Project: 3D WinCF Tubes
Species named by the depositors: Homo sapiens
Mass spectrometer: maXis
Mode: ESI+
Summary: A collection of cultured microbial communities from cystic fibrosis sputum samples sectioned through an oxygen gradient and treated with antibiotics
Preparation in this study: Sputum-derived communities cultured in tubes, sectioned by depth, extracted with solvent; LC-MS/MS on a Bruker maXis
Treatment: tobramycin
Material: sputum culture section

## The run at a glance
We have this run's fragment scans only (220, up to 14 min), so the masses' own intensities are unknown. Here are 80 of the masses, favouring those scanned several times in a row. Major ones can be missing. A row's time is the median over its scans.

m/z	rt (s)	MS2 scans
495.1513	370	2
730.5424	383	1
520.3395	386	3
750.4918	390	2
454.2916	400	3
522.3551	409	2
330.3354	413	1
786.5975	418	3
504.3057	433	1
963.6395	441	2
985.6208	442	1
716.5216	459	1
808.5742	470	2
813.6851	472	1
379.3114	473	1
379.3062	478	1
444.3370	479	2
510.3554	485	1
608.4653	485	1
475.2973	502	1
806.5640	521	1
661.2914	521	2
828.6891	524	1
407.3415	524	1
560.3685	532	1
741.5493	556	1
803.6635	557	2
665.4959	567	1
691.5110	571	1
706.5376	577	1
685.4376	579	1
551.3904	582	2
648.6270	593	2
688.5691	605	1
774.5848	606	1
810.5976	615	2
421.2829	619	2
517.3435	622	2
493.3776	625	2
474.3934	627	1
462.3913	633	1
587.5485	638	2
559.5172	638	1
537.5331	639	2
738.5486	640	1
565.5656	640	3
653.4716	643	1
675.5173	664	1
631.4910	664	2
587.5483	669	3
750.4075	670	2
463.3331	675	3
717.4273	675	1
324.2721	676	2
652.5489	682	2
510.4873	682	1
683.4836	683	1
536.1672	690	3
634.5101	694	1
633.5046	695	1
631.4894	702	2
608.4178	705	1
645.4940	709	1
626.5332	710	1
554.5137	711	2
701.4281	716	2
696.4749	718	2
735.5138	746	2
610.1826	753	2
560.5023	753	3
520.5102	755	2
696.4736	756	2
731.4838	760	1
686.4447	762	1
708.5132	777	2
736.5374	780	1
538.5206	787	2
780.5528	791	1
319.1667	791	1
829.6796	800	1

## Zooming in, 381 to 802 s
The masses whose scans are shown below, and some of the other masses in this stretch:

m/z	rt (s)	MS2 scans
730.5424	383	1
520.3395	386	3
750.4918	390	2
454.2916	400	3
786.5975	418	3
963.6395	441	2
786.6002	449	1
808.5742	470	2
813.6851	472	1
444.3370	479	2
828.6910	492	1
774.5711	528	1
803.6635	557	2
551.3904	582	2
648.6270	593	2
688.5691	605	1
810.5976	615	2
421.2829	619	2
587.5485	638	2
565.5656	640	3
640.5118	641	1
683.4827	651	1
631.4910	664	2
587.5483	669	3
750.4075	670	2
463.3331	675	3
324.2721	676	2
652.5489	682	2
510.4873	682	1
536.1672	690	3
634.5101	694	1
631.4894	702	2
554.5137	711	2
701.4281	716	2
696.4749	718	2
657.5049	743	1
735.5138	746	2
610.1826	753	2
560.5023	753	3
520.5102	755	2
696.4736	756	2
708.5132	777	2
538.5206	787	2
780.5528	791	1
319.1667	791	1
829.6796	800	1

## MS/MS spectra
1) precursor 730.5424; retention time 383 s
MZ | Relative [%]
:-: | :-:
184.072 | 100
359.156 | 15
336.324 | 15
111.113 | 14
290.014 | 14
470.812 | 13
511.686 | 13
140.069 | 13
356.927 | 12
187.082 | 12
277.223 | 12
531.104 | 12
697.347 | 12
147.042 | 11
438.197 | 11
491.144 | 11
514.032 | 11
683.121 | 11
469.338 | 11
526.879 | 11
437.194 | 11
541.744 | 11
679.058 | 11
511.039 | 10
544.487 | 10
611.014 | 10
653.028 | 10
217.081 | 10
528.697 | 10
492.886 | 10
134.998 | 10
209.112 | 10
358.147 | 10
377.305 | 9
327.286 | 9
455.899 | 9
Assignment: Tentative composition C40H77NO8P+. This scan alone may not settle the call. Much of the strong signal is not assigned to this ion.

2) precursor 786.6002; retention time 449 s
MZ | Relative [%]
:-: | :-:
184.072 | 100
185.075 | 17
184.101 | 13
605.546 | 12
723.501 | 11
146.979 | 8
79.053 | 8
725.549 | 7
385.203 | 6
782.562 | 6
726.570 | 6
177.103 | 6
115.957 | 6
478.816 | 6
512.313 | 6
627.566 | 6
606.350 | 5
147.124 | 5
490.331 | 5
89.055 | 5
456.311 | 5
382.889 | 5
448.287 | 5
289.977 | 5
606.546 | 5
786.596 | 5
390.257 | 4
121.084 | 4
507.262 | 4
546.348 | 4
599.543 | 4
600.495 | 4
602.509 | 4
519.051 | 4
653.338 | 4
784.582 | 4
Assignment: Tentative composition C44H85NO8P+. Confidence 0.74. Class: Glycerophospholipids.
Fragment ions: 786.596 precursor; 725.549 C42H78O7P+; 627.566 C42H75O3+; 606.546 C38H72NO4+; 605.546 C39H73O4+; 602.509 C38H68NO4+; 490.331 C25H49NO6P+; 456.311 C21H47NO7P+; 79.053 C6H7+

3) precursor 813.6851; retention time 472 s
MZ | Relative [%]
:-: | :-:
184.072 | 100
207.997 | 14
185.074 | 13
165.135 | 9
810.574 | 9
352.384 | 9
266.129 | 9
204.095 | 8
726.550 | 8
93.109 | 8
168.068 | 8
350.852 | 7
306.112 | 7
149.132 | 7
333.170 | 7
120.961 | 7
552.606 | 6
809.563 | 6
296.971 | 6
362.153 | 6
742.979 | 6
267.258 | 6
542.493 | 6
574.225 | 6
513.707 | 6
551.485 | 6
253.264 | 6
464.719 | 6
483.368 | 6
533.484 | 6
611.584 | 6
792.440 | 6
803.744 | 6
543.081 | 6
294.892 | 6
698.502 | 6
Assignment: Likely the lipid SM 42:2;O2 (C47H93N2O6P, [M+H]+). Confidence 0.74.
Fragment ions: 552.606 C37H78NO+; 551.485 C30H68N2O4P+; 253.264 C16H33N2+; 149.132 C11H17+

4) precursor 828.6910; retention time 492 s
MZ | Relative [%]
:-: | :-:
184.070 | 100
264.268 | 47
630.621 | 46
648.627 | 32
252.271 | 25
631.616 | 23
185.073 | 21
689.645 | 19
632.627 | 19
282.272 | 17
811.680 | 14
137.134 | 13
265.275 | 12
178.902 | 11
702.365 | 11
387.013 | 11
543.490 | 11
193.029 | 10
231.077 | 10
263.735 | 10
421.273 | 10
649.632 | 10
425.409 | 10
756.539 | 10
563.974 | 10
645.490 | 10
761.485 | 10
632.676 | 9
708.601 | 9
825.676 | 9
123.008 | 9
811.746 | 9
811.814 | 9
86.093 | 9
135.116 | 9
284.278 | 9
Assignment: Losses from the precursor: C6H12O6 to 648.627. By mass alone: 135.116 C10H15+.

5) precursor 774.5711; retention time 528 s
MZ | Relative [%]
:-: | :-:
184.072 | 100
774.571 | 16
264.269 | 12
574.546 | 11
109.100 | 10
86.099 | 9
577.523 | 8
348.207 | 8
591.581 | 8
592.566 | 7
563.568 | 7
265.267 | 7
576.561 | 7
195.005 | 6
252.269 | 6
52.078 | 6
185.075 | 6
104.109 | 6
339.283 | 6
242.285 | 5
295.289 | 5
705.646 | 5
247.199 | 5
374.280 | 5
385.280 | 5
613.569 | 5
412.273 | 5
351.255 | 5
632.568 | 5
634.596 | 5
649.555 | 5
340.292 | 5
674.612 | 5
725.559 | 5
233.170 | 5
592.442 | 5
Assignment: Tentative composition C42H81NO9P+. This scan alone may not settle the call. Confidence 0.61.
Fragment ions: 613.569 C38H78O3P+; 592.566 C38H74NO3+; 264.269 C18H34N+; 252.269 C17H34N+; 242.285 C16H36N+; 195.005 C5H8O6P+; 109.100 C8H13+

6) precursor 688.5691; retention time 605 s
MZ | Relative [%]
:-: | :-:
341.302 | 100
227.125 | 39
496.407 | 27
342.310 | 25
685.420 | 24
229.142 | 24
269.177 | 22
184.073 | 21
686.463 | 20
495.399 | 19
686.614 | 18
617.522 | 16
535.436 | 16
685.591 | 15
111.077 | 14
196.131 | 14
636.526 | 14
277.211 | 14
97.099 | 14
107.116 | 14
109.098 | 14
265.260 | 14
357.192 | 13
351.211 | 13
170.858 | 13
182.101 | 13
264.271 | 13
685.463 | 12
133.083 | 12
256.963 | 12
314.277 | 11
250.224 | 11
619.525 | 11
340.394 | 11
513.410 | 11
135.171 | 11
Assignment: No annotation.

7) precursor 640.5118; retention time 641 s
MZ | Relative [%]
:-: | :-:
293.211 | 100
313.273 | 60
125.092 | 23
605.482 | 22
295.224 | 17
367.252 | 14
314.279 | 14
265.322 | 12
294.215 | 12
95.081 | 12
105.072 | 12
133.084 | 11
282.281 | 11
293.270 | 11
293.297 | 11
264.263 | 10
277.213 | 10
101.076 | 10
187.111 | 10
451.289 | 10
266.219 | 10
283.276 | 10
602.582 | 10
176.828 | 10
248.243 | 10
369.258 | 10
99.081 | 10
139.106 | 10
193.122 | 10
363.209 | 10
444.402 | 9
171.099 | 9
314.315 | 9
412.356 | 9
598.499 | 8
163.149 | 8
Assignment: Tentative composition C37H70NO7+. Confidence 0.57.
Fragment ions: 598.499 C35H68NO6+; 444.402 C26H54NO4+; 313.273 C19H37O3+; 295.224 C18H31O3+; 293.211 C18H29O3+; 193.122 C12H17O2+; 187.111 C13H15O+; 163.149 C12H19+; 99.081 C6H11O+
Possible structures for C37H66O7 [M+NH4]+ (probability): Squamostatin-D, CCCCCCCCCCC(O)C1CCC(C(O)CCC(O)C2CCC(CCCCCCCCCC3=CC(C)OC3=O)O2)O1: 13%; not listed: 87%

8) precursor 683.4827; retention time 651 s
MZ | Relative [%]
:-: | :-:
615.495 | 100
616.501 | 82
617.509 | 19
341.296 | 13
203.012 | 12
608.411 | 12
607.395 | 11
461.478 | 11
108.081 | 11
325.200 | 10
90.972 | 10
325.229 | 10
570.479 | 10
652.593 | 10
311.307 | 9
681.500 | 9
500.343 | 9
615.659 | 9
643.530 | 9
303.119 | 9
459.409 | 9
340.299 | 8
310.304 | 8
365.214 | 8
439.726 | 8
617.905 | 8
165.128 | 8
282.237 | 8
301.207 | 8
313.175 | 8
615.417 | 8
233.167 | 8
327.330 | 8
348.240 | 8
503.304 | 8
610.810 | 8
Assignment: By mass alone: 165.128 C11H17O+, 108.081 C7H10N+.

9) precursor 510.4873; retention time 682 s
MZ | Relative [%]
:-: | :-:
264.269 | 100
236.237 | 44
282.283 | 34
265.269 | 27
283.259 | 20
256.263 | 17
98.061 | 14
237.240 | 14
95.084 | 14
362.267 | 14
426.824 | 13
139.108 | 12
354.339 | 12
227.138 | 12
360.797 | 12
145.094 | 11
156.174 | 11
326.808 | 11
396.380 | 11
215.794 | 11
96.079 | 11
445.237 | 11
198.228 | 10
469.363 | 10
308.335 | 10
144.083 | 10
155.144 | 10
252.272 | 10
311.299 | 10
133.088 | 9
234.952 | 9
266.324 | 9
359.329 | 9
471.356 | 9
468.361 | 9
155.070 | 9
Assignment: Likely the lipid Cer 32:1;O2 (C32H63NO3, [M+H]+). Much of the strong signal is not assigned to this ion.

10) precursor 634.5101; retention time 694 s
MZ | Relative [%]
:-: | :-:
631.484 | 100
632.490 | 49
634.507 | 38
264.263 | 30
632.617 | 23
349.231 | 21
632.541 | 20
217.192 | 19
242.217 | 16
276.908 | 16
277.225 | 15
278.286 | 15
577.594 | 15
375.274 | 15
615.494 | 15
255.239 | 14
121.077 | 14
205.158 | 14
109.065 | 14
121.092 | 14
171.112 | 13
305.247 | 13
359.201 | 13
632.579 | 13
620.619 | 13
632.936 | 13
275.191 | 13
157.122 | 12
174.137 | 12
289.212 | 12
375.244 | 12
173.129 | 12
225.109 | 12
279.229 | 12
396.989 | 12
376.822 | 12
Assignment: Tentative composition C34H69N2O8+. What was isolated is the M+1 isotope of that ion.

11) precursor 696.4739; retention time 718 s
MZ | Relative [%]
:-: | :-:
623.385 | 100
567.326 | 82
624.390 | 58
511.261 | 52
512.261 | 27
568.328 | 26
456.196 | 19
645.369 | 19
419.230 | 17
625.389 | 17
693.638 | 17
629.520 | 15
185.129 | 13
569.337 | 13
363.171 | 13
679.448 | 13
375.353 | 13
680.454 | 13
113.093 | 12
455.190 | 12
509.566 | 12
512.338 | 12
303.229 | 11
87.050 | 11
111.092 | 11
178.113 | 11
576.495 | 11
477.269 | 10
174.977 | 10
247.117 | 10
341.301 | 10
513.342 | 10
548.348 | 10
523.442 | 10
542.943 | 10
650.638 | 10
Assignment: Losses from the precursor: NH3 to 679.448. By mass alone: 111.092 C6H11N2+.

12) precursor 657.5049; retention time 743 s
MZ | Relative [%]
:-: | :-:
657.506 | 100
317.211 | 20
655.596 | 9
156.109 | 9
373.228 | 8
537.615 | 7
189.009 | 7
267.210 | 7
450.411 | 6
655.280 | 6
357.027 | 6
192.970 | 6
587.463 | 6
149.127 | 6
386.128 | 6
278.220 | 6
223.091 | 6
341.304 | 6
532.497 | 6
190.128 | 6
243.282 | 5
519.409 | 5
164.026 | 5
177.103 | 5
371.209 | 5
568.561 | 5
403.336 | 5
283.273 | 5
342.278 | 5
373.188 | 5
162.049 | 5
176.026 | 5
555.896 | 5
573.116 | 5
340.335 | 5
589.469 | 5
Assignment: By mass alone: 149.127 C6H17N2O2+.

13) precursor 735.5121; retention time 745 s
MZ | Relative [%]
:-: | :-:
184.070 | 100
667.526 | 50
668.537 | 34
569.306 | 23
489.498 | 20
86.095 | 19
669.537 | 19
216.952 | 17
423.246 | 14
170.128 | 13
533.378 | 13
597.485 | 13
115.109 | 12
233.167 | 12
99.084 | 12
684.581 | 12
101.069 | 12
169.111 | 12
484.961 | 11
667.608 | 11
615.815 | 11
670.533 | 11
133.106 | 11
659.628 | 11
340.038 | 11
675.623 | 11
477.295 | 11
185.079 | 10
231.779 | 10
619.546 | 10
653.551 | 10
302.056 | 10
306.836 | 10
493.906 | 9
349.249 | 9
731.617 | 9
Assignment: By mass alone: 101.069 C4H9N2O+, 86.095 C5H12N+. Commonly read as 86.095 (leucine or isoleucine immonium), though other structures fit.

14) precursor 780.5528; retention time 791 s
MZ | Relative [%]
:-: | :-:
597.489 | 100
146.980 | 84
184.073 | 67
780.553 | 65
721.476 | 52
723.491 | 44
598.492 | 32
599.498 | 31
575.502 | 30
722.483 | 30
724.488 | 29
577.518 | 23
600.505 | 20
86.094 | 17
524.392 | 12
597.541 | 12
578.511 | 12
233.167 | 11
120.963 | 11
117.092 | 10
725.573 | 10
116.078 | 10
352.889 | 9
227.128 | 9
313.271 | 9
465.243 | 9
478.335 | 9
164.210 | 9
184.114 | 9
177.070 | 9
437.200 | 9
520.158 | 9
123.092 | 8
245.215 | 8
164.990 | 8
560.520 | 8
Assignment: Tentatively the lipid PC 36:5 (C44H78NO8P, [M+H]+). Confidence 0.54.
Fragment ions: 780.553 precursor; 724.488 C40H71NO8P+; 723.491 C41H72O8P+; 721.476 C41H70O8P+; 600.505 C35H71NO4P+; 597.541 C37H73O5+; 578.511 C36H68NO4+; 577.518 C37H69O4+; 575.502 C37H67O4+; 313.271 C19H37O3+; 227.128 C12H19O4+; 177.070 C14H9+

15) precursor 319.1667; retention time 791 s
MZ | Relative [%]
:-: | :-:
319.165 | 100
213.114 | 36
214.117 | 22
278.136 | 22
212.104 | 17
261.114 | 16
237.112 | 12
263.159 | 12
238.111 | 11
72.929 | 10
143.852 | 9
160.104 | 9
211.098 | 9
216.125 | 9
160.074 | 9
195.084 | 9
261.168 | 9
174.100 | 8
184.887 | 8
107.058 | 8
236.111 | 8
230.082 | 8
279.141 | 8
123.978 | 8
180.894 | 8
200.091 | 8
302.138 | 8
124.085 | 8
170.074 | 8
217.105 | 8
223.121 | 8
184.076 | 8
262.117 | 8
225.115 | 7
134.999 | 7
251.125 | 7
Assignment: Tentative composition C18H19N6+.

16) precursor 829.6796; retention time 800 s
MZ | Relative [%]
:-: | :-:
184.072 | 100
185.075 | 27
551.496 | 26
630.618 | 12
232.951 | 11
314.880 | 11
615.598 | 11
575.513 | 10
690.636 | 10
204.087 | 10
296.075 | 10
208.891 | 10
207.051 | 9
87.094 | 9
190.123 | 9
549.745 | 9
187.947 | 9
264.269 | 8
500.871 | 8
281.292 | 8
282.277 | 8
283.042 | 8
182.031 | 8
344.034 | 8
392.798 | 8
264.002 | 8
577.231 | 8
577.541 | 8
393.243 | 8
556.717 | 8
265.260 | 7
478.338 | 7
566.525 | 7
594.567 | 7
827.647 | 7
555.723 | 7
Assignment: Tentative composition C47H94N2O7P+. Confidence 0.74.
Fragment ions: 690.636 C44H84NO4+; 630.618 C42H80NO2+; 282.277 C18H36NO+; 281.292 C18H37N2+; 264.269 C18H34N+; 190.123 C12H16NO+

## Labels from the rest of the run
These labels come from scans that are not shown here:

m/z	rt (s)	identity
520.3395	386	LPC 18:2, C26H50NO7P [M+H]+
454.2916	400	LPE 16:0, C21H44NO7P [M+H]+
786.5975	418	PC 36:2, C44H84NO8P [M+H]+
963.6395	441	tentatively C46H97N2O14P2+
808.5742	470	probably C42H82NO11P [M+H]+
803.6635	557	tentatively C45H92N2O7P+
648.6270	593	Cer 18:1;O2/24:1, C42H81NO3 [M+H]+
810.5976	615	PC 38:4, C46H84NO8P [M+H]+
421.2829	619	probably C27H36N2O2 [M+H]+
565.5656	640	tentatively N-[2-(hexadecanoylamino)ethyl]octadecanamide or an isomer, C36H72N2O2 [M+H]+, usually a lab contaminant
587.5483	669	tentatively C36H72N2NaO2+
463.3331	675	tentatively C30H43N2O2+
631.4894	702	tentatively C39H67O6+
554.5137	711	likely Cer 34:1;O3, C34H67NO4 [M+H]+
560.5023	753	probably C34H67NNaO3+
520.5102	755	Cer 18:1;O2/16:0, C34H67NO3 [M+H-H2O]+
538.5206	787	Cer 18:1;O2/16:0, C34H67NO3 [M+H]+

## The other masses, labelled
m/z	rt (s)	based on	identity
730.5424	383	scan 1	tentatively C40H77NO8P+ (the spectrum may be mixed)
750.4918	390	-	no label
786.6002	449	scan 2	tentatively C44H85NO8P+
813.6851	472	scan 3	likely SM 42:2;O2, C47H93N2O6P [M+H]+
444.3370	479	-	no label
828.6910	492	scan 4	no label
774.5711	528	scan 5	tentatively C42H81NO9P+
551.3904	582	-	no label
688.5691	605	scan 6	no label
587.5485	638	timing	probably [M+Na]+ of the molecule that gives 565.5656 (tentatively N-[2-(hexadecanoylamino)ethyl]octadecanamide or an isomer), usually a lab contaminant
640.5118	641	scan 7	tentatively C37H70NO7+
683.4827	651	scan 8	no label
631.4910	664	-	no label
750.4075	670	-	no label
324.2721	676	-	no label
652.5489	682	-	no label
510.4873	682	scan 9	likely Cer 32:1;O2, C32H63NO3 [M+H]+ (the spectrum may be mixed)
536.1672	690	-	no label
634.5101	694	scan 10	perhaps an isotope peak of C34H69N2O8+
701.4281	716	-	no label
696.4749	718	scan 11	no label
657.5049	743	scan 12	no label
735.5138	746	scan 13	no label
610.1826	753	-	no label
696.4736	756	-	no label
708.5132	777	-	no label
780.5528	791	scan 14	tentatively PC 36:5, C44H78NO8P [M+H]+
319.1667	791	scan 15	tentatively C18H19N6+
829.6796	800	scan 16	tentatively C47H94N2O7P+

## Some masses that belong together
- At 640 s, 2 masses probably come from one molecule, tentatively N-[2-(hexadecanoylamino)ethyl]octadecanamide or an isomer (C36H72N2O2), usually a lab contaminant: 565.5656 [M+H]+ and 587.5485 [M+Na]+.